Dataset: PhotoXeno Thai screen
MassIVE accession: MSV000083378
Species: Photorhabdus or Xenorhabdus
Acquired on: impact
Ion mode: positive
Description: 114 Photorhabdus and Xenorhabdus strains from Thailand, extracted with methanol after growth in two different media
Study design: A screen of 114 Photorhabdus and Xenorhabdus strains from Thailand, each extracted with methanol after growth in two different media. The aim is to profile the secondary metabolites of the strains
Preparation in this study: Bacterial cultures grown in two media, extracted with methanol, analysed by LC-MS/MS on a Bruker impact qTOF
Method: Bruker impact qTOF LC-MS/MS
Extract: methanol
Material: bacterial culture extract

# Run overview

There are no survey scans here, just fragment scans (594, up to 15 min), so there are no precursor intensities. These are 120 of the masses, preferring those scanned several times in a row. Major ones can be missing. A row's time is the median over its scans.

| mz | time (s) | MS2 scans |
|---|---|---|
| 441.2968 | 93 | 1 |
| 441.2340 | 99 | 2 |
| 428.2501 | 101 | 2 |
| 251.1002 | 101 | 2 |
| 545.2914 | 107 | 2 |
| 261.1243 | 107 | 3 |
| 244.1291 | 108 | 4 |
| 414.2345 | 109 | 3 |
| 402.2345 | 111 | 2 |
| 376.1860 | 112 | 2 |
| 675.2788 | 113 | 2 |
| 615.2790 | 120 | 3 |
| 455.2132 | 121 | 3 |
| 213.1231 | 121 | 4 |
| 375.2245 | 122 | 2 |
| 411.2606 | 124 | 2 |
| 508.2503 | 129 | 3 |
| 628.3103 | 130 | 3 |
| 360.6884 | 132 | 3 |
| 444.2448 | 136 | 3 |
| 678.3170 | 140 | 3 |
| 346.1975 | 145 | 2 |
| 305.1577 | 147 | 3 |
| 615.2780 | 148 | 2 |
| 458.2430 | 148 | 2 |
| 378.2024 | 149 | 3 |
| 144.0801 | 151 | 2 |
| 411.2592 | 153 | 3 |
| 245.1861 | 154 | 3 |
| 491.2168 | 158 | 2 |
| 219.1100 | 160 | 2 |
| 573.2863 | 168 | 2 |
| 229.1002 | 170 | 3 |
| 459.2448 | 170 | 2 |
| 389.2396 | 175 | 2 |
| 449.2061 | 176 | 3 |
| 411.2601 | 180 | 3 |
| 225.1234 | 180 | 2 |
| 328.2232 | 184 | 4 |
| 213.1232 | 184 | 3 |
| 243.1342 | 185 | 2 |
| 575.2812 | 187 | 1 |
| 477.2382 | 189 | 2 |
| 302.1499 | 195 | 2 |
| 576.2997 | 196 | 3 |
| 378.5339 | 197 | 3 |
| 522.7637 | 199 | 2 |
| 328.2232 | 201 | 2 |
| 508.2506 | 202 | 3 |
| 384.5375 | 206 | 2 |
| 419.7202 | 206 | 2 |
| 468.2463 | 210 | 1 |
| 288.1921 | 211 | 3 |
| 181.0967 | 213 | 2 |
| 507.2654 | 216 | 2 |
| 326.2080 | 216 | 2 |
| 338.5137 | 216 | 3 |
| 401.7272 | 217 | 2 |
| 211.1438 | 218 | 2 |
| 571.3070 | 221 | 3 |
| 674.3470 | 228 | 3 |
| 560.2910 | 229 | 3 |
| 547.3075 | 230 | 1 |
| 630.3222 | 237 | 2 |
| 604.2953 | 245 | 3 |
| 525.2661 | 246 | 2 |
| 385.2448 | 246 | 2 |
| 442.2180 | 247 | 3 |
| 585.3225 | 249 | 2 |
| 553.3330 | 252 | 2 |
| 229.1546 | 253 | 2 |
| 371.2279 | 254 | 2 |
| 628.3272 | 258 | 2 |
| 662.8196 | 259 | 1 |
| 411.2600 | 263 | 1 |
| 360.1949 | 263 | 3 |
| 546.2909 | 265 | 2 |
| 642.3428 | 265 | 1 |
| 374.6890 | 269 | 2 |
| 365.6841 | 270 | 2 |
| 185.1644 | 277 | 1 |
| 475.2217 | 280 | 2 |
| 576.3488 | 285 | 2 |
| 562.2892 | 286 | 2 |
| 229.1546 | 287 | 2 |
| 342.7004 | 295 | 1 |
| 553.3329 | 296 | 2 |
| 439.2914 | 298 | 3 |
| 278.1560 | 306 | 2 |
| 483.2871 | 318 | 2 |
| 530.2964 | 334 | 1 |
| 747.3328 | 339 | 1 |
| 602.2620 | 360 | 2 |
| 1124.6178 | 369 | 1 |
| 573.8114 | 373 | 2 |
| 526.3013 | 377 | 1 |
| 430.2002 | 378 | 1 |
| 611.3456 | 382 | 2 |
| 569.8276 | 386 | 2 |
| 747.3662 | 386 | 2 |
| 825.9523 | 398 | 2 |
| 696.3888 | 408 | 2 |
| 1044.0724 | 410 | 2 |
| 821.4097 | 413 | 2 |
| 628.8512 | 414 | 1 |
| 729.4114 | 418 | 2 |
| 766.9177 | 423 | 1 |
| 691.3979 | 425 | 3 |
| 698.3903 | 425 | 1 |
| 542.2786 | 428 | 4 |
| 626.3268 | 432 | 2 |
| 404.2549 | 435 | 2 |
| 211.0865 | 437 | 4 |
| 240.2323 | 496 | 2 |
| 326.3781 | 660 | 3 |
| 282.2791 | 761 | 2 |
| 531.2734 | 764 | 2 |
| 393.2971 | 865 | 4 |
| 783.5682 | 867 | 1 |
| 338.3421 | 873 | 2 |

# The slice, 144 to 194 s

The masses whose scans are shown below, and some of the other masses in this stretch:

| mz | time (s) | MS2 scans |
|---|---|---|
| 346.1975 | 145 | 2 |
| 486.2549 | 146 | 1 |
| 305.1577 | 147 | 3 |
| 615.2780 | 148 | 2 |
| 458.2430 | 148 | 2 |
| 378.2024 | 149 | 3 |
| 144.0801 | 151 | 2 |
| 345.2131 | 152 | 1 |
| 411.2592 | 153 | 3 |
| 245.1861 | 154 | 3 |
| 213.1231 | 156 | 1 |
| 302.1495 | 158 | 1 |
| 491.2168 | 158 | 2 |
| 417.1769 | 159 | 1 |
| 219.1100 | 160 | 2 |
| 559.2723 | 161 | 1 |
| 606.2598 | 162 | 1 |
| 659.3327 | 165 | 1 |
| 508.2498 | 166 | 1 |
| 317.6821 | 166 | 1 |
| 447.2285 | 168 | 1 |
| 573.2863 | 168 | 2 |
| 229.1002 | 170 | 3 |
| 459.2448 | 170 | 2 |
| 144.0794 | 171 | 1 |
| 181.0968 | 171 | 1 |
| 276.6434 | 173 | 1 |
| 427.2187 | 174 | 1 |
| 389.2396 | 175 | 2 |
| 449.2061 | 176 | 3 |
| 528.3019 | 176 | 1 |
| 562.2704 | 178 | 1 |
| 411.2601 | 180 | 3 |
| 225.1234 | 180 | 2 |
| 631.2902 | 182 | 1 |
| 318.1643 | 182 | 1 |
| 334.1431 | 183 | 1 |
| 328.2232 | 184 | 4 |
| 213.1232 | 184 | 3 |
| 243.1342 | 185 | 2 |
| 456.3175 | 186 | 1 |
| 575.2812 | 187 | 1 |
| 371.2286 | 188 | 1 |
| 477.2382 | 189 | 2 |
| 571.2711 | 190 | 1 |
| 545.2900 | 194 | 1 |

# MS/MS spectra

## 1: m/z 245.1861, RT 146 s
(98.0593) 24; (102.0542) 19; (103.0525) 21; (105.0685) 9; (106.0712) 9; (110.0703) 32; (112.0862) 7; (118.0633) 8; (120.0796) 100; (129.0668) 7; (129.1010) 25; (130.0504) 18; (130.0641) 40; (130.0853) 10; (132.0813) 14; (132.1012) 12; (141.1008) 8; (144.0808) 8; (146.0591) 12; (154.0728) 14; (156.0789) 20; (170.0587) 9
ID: By mass alone: 102.0542 C4H8NO2+. Ranked ion formulas (unconfirmed): C12H25N2O3+ 0.15.

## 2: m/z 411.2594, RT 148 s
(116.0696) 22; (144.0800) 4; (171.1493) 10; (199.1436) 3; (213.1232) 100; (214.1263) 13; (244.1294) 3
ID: Likely CC(C)C(N)C(=O)NC(C(=O)N1CCCC1C(=O)N1CCCC1C(=O)O)C(C)C or a close isomer (C20H34N4O5, [M+H]+).
Peaks: 116.0696 = C5H10NO2+; 171.1493 = C9H19N2O+; 213.1232 = C10H17N2O3+ loss of C10H18N2O2

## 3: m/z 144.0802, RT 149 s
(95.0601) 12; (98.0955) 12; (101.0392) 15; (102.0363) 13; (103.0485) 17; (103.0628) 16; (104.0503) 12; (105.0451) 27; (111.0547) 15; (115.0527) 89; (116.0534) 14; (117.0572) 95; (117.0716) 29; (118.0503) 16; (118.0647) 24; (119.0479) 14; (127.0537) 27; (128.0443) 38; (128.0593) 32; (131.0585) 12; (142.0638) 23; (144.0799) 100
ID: The ion is C10H10N+.

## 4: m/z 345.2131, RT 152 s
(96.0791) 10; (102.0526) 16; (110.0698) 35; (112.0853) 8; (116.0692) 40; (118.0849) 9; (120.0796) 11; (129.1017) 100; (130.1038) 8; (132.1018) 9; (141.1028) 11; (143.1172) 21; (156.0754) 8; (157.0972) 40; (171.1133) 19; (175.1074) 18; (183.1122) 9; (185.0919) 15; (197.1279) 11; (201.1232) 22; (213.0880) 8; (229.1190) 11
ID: By mass alone: 118.0849 C5H12NO2+, 116.0692 C5H10NO2+, 102.0526 C4H8NO2+. Ranked ion formulas (unconfirmed): C20H29N2O3+ 0.13.

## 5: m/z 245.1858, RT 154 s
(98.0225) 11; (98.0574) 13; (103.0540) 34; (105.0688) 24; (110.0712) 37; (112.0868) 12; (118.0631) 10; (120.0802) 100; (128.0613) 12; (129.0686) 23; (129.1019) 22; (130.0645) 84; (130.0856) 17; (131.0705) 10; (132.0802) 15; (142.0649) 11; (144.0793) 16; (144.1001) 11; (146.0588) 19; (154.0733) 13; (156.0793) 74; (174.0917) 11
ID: No confident match or formula.

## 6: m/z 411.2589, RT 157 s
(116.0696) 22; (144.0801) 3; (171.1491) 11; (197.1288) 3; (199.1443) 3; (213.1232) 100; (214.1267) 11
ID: Likely CC(C)C(N)C(=O)NC(C(=O)N1CCCC1C(=O)N1CCCC1C(=O)O)C(C)C or a close isomer (C20H34N4O5, [M+H]+).
Peaks: 116.0696 = C5H10NO2+; 171.1491 = C9H19N2O+; 213.1232 = C10H17N2O3+ loss of C10H18N2O2

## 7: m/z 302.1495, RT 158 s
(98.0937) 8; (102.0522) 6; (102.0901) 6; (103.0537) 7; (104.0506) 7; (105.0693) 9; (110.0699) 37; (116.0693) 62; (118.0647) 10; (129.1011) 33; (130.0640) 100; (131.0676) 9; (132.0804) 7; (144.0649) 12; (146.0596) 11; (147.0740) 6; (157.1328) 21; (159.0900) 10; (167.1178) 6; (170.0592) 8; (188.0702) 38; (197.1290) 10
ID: By mass alone: 147.0740 C5H11N2O3+, 116.0693 C5H10NO2+. Ranked ion formulas (unconfirmed): C16H20N3O3+ 0.26.

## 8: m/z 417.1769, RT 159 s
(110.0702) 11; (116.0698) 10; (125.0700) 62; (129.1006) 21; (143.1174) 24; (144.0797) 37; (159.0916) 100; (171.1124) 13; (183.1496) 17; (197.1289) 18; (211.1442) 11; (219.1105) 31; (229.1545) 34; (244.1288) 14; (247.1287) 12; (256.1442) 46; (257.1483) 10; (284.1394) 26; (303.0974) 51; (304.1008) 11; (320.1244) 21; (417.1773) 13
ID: [M+H]+ of C20H24N4O6; a weak lead is O=C(O)CC(NC(=O)C(Cc1c[nH]c2ccccc12)NC(=O)C1CCCN1)C(=O)O or something close to it.
Peaks: 110.0702 = C5H8N3+; 116.0698 = C5H10NO2+; 125.0700 = C6H9N2O+; 143.1174 = C7H15N2O+; 144.0797 = C10H10N+; 159.0916 = C10H11N2+; 171.1124 = C8H15N2O2+; 197.1289 = C10H17N2O2+; 211.1442 = C11H19N2O2+; 219.1105 = C12H15N2O2+ loss of C8H10N2O4; 256.1442 = C15H18N3O+ loss of C5H7NO5; 284.1394 = C16H18N3O2+ loss of C4H7NO4; 303.0974 = C15H15N2O5+ loss of C5H10N2O; 320.1244 = C15H18N3O5+ loss of C5H7NO; 417.1773 = precursor
Ranked candidates for C20H24N4O6 [M+H]+: 0.43 O=C(O)CC(NC(=O)C(Cc1c[nH]c2ccccc12)NC(=O)C1CCCN1)C(=O)O; 0.57 other

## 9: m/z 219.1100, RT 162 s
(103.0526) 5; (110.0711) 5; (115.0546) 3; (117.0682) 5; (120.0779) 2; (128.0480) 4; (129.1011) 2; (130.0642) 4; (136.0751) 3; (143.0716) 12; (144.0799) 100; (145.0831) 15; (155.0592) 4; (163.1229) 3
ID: Tentative composition C12H15N2O2+. A better scan would help confirm this.
Peaks: 103.0526 = C8H7+ loss of C4H8N2O2; 117.0682 = C9H9+ loss of C3H6N2O2; 128.0480 = C9H6N+ loss of C3H9NO2; 144.0799 = C10H10N+ loss of C2H5NO2; 155.0592 = C10H7N2+

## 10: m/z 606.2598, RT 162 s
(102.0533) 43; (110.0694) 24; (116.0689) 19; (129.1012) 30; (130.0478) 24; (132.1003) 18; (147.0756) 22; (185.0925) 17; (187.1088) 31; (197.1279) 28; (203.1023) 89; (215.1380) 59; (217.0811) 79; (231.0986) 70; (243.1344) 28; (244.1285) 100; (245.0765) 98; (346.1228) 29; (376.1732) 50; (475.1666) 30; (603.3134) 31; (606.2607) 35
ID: C24H40N5O13+; most likely C24H39N5O13 as [M+H]+. No structure assigned.
Peaks: 102.0533 = C4H8NO2+; 110.0694 = C5H8N3+; 116.0689 = C5H10NO2+; 132.1003 = C6H14NO2+; 147.0756 = C5H11N2O3+; 185.0925 = C8H13N2O3+; 197.1279 = C10H17N2O2+; 203.1023 = C8H15N2O4+; 217.0811 = C8H13N2O5+; 346.1228 = C13H20N3O8+; 606.2607 = precursor

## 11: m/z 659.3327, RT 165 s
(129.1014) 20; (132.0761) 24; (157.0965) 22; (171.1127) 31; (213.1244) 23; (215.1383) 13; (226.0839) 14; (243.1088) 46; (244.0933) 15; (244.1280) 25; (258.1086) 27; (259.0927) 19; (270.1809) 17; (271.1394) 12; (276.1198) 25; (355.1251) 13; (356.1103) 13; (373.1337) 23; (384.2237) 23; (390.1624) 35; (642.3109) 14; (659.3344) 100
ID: C27H47N8O11+; most likely C27H46N8O11 as [M+H]+. No structure assigned.
Peaks: 132.0761 = C4H10N3O2+; 157.0965 = C7H13N2O2+; 171.1127 = C8H15N2O2+; 373.1337 = C14H21N4O8+; 642.3109 = C27H44N7O11+ loss of NH3; 659.3344 = precursor
Ranked candidates for C27H46N8O11 [M+H]+: 0.16 CCC(C)C(N)C(=O)NCC(=O)NC(C(=O)NC(CC(N)=O)C(=O)NC(CCC(N)=O)C(=O)NC(CCC(=O)O)C(=O)O)C(C)C (in silico); 0.84 other

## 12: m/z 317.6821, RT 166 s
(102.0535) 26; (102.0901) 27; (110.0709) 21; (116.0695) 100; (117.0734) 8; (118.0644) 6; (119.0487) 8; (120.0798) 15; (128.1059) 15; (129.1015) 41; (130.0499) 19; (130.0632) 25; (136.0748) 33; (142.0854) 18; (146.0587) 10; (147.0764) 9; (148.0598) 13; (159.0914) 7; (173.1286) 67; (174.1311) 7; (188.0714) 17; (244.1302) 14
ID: By mass alone: 116.0695 C5H10NO2+, 102.0535 C4H8NO2+.

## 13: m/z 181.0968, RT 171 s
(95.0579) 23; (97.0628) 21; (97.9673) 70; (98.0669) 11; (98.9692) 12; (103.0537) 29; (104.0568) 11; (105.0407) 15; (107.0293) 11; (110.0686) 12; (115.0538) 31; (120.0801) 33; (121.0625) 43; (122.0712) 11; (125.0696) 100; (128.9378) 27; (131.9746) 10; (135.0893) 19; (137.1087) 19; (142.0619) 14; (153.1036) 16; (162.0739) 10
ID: Tentative composition C9H13N2O2+. May be an in-source fragment.
Peaks: 95.0579 = C5H7N2+ loss of C4H6O2; 97.0628 = C6H9O+ loss of C3H4N2O; 103.0537 = C8H7+ loss of CH6N2O2; 121.0625 = C8H9O+ loss of CH4N2O; 125.0696 = C6H9N2O+ loss of C3H4O; 135.0893 = C8H11N2+ loss of CH2O2

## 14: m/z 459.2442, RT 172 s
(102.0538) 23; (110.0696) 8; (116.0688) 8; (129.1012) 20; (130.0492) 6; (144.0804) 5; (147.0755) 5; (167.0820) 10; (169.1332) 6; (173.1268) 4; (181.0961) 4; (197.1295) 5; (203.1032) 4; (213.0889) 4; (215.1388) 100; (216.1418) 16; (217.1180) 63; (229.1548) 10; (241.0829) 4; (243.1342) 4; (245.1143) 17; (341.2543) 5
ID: By mass alone: 116.0688 C5H10NO2+, 102.0538 C4H8NO2+.

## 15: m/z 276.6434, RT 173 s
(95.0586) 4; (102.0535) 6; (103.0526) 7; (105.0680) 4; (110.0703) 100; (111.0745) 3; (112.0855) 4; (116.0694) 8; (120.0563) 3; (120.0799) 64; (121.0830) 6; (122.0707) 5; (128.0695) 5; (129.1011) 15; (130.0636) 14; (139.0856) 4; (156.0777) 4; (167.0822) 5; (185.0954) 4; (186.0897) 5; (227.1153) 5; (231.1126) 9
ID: Unassigned.

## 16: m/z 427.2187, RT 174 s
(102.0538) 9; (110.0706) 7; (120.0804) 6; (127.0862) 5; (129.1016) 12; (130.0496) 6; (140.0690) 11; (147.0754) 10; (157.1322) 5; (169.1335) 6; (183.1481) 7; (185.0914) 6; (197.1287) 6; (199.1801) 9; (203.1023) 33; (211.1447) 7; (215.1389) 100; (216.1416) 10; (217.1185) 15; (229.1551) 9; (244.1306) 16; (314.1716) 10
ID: By mass alone: 102.0538 C4H8NO2+. Ranked ion formulas (unconfirmed): C24H31N2O5+ 0.13.

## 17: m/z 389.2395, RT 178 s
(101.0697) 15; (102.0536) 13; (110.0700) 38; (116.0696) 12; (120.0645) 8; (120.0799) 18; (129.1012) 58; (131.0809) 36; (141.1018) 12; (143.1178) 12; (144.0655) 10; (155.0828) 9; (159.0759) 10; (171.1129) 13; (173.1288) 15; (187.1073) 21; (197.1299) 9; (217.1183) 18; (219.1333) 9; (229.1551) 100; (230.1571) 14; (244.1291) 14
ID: By mass alone: 120.0645 C4H10NO3+, 116.0696 C5H10NO2+, 102.0536 C4H8NO2+, 101.0697 C4H9N2O+.

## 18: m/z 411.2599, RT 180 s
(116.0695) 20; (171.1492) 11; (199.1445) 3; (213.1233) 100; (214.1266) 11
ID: Likely CC(C)C(N)C(=O)NC(C(=O)N1CCCC1C(=O)N1CCCC1C(=O)O)C(C)C or a close isomer (C20H34N4O5, [M+H]+).
Peaks: 116.0695 = C5H10NO2+; 171.1492 = C9H19N2O+; 213.1233 = C10H17N2O3+ loss of C10H18N2O2

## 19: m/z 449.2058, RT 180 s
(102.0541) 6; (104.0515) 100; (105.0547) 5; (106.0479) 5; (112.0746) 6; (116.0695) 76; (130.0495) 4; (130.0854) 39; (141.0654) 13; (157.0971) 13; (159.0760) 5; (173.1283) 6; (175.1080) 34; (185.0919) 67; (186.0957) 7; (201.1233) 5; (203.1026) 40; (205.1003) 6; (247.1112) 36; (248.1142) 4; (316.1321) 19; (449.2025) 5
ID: [M+H]+ of C18H32N4O7S; a weak lead is CSCCC(NC(=O)C(NC(=O)C(N)C(C)O)C(C)O)C(=O)N1CCCC1C(=O)O or something close to it.
Peaks: 102.0541 = C4H8NO2+; 104.0515 = C4H10NS+; 112.0746 = C6H10NO+; 116.0695 = C5H10NO2+; 130.0495 = C5H8NO3+; 130.0854 = C6H12NO2+; 141.0654 = C6H9N2O2+; 157.0971 = C7H13N2O2+; 159.0760 = C6H11N2O3+; 173.1283 = C8H17N2O2+; 175.1080 = C7H15N2O3+; 185.0919 = C8H13N2O3+; 201.1233 = C9H17N2O3+; 203.1026 = C8H15N2O4+; 316.1321 = C13H22N3O4S+ loss of C5H11NO3; 449.2025 = precursor

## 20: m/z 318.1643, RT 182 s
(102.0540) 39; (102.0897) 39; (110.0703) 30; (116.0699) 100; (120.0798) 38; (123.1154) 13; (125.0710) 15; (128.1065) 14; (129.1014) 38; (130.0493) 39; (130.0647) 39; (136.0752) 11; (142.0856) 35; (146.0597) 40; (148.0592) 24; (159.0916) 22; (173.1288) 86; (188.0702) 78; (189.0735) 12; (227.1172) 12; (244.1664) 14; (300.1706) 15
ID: Precursor loses C2H2O3 to 244.1664. By mass alone: 116.0699 C5H10NO2+, 102.0540 C4H8NO2+.

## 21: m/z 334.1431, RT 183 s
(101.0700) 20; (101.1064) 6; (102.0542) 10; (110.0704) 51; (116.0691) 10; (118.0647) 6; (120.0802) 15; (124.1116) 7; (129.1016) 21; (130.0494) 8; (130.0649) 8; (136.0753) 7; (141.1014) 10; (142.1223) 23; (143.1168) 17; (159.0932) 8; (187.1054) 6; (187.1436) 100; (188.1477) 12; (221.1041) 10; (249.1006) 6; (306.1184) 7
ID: By mass alone: 116.0691 C5H10NO2+, 102.0542 C4H8NO2+, 101.1064 C5H13N2+, 101.0700 C4H9N2O+.

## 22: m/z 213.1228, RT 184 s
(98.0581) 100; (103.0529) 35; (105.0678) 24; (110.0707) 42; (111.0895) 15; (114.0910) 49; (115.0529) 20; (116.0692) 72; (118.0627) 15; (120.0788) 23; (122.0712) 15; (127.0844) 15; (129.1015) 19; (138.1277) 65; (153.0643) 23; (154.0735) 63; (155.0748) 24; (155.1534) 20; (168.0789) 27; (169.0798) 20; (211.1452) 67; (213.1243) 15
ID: By mass alone: 138.1277 C9H16N+, 116.0692 C5H10NO2+.

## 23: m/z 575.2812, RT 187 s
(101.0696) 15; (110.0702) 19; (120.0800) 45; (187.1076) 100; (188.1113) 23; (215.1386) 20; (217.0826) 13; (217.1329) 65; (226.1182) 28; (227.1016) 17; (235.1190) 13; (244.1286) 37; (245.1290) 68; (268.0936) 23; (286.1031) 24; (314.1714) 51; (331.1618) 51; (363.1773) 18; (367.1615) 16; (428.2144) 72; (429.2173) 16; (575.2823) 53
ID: [M+H]+ of C27H38N6O8; a weak lead is NC(=O)CCC(NC(=O)C1CCCN1C(=O)C1CCCN1C(=O)C(N)Cc1ccccc1)C(=O)NC(CO)C(=O)O or something close to it. A better scan would help confirm this.
Peaks: 101.0696 = C4H9N2O+; 110.0702 = C5H8N3+; 187.1076 = C8H15N2O3+; 217.1329 = C13H17N2O+; 226.1182 = C10H16N3O3+; 575.2823 = precursor

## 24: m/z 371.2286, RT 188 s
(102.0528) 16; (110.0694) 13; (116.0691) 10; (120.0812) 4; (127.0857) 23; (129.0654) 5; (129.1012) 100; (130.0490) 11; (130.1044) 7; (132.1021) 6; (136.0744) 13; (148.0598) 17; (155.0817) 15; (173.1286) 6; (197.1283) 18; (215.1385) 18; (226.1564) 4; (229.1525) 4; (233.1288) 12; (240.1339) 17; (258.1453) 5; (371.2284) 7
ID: By mass alone: 116.0691 C5H10NO2+, 102.0528 C4H8NO2+.

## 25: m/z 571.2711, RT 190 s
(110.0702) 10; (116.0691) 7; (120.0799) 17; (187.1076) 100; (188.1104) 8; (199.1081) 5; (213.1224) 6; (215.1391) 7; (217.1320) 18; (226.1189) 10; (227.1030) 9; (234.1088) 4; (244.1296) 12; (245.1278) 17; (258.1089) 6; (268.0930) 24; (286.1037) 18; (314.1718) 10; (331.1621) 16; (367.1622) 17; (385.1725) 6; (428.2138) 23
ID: Tentative composition C24H39N6O10+. A better scan would help confirm this.
Peaks: 110.0702 = C5H8N3+; 116.0691 = C5H10NO2+; 187.1076 = C8H15N2O3+; 199.1081 = C9H15N2O3+; 213.1224 = C10H17N2O3+; 217.1320 = C13H17N2O+; 245.1278 = C14H17N2O2+

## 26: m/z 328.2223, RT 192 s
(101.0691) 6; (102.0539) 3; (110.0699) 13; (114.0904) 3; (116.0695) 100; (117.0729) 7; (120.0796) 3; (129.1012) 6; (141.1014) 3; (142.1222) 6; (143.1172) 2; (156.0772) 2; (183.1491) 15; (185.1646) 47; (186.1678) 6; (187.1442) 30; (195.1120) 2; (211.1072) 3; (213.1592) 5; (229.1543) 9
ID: C16H30N3O4+; most likely C16H29N3O4 as [M+H]+. No structure assigned.
Peaks: 101.0691 = C4H9N2O+; 110.0699 = C5H8N3+; 116.0695 = C5H10NO2+; 142.1222 = C8H16NO+ loss of C8H14N2O3; 185.1646 = C10H21N2O+ loss of C6H9NO3; 187.1442 = C9H19N2O2+ loss of C7H11NO2; 213.1592 = C11H21N2O2+ loss of C5H9NO2
Ranked candidates for C16H29N3O4 [M+H]+: 0.11 Val-Leu-Pro, CC(C)CC(NC(=O)C(N)C(C)C)C(=O)N1CCCC1C(=O)O; 0.10 Val-Ile-Pro, CCC(C)C(NC(=O)C(N)C(C)C)C(=O)N1CCCC1C(=O)O; 0.05 Ile-Val-Pro, CCC(C)C(N)C(=O)NC(C(=O)N1CCCC1C(=O)O)C(C)C; 0.74 other

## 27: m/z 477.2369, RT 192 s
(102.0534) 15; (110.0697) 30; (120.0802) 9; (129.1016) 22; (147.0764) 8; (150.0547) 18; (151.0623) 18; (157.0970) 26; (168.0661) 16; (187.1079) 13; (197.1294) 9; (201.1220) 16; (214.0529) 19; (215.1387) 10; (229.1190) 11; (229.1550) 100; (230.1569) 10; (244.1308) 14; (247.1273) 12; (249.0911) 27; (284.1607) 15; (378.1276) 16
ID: C20H37N4O7S+; most likely C20H36N4O7S as [M+H]+. No structure assigned. A better scan would help confirm this.
Peaks: 102.0534 = C4H8NO2+; 110.0697 = C5H8N3+; 147.0764 = C5H11N2O3+; 150.0547 = C8H8NO2+; 157.0970 = C7H13N2O2+; 187.1079 = C8H15N2O3+; 201.1220 = C9H17N2O3+; 214.0529 = C9H12NO3S+; 378.1276 = C14H24N3O7S+ loss of C6H13N
Ranked candidates for C20H36N4O7S [M+H]+: 0.07 CCC(C)C(NC(=O)C1CCCN1C(=O)C(CCS(C)=O)NC(=O)C(N)C(C)O)C(=O)O (in silico); 0.03 CC(C)CC(NC(=O)C1CCCN1C(=O)C(CCS(C)=O)NC(=O)C(N)C(C)O)C(=O)O (in silico); 0.90 other

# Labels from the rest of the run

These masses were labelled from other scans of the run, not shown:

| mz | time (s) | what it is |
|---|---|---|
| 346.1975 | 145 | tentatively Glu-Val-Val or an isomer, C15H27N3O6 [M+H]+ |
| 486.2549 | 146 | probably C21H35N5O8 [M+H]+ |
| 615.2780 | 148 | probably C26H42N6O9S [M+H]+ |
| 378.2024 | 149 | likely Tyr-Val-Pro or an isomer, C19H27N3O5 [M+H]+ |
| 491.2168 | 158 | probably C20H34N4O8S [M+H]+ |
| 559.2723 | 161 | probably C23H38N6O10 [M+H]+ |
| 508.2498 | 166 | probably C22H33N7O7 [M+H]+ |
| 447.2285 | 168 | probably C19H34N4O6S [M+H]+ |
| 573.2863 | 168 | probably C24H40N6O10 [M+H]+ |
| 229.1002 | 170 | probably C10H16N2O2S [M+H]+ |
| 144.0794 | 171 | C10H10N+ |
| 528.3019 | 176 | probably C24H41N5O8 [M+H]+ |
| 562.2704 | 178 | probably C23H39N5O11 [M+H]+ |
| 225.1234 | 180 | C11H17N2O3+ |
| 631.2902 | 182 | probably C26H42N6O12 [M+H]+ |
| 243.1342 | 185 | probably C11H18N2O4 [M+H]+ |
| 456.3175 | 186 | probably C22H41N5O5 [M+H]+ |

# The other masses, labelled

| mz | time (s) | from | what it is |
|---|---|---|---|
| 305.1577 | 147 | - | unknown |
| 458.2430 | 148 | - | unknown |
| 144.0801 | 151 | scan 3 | probably C10H10N+ |
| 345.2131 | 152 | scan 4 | unknown |
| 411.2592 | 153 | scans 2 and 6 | likely CC(C)C(N)C(=O)NC(C(=O)N1CCCC1C(=O)N1CCCC1C(=O)O)C(C)C or an isomer, C20H34N4O5 [M+H]+ |
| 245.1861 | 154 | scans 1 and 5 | unknown |
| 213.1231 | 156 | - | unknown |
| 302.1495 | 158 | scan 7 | unknown |
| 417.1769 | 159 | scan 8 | tentatively O=C(O)CC(NC(=O)C(Cc1c[nH]c2ccccc12)NC(=O)C1CCCN1)C(=O)O or an isomer, C20H24N4O6 [M+H]+ |
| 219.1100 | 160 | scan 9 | tentatively C12H15N2O2+ |
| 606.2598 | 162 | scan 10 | probably C24H39N5O13 [M+H]+ |
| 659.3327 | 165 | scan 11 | probably C27H46N8O11 [M+H]+ |
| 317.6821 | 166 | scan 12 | unknown |
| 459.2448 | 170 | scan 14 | unknown |
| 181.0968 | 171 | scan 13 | tentatively C9H13N2O2+ |
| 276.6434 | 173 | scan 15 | unknown |
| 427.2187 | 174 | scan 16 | unknown |
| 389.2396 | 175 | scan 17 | unknown |
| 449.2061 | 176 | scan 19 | tentatively CSCCC(NC(=O)C(NC(=O)C(N)C(C)O)C(C)O)C(=O)N1CCCC1C(=O)O or an isomer, C18H32N4O7S [M+H]+ |
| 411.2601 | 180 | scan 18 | likely CC(C)C(N)C(=O)NC(C(=O)N1CCCC1C(=O)N1CCCC1C(=O)O)C(C)C or an isomer, C20H34N4O5 [M+H]+ |
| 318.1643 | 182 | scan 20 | unknown |
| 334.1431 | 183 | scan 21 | unknown |
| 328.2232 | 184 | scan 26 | probably C16H29N3O4 [M+H]+ |
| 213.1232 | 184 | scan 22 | unknown |
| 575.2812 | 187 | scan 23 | tentatively NC(=O)CCC(NC(=O)C1CCCN1C(=O)C1CCCN1C(=O)C(N)Cc1ccccc1)C(=O)NC(CO)C(=O)O or an isomer, C27H38N6O8 [M+H]+ |
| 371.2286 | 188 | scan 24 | unknown |
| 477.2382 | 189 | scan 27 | probably C20H36N4O7S [M+H]+ |
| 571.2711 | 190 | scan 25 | tentatively C24H39N6O10+ |
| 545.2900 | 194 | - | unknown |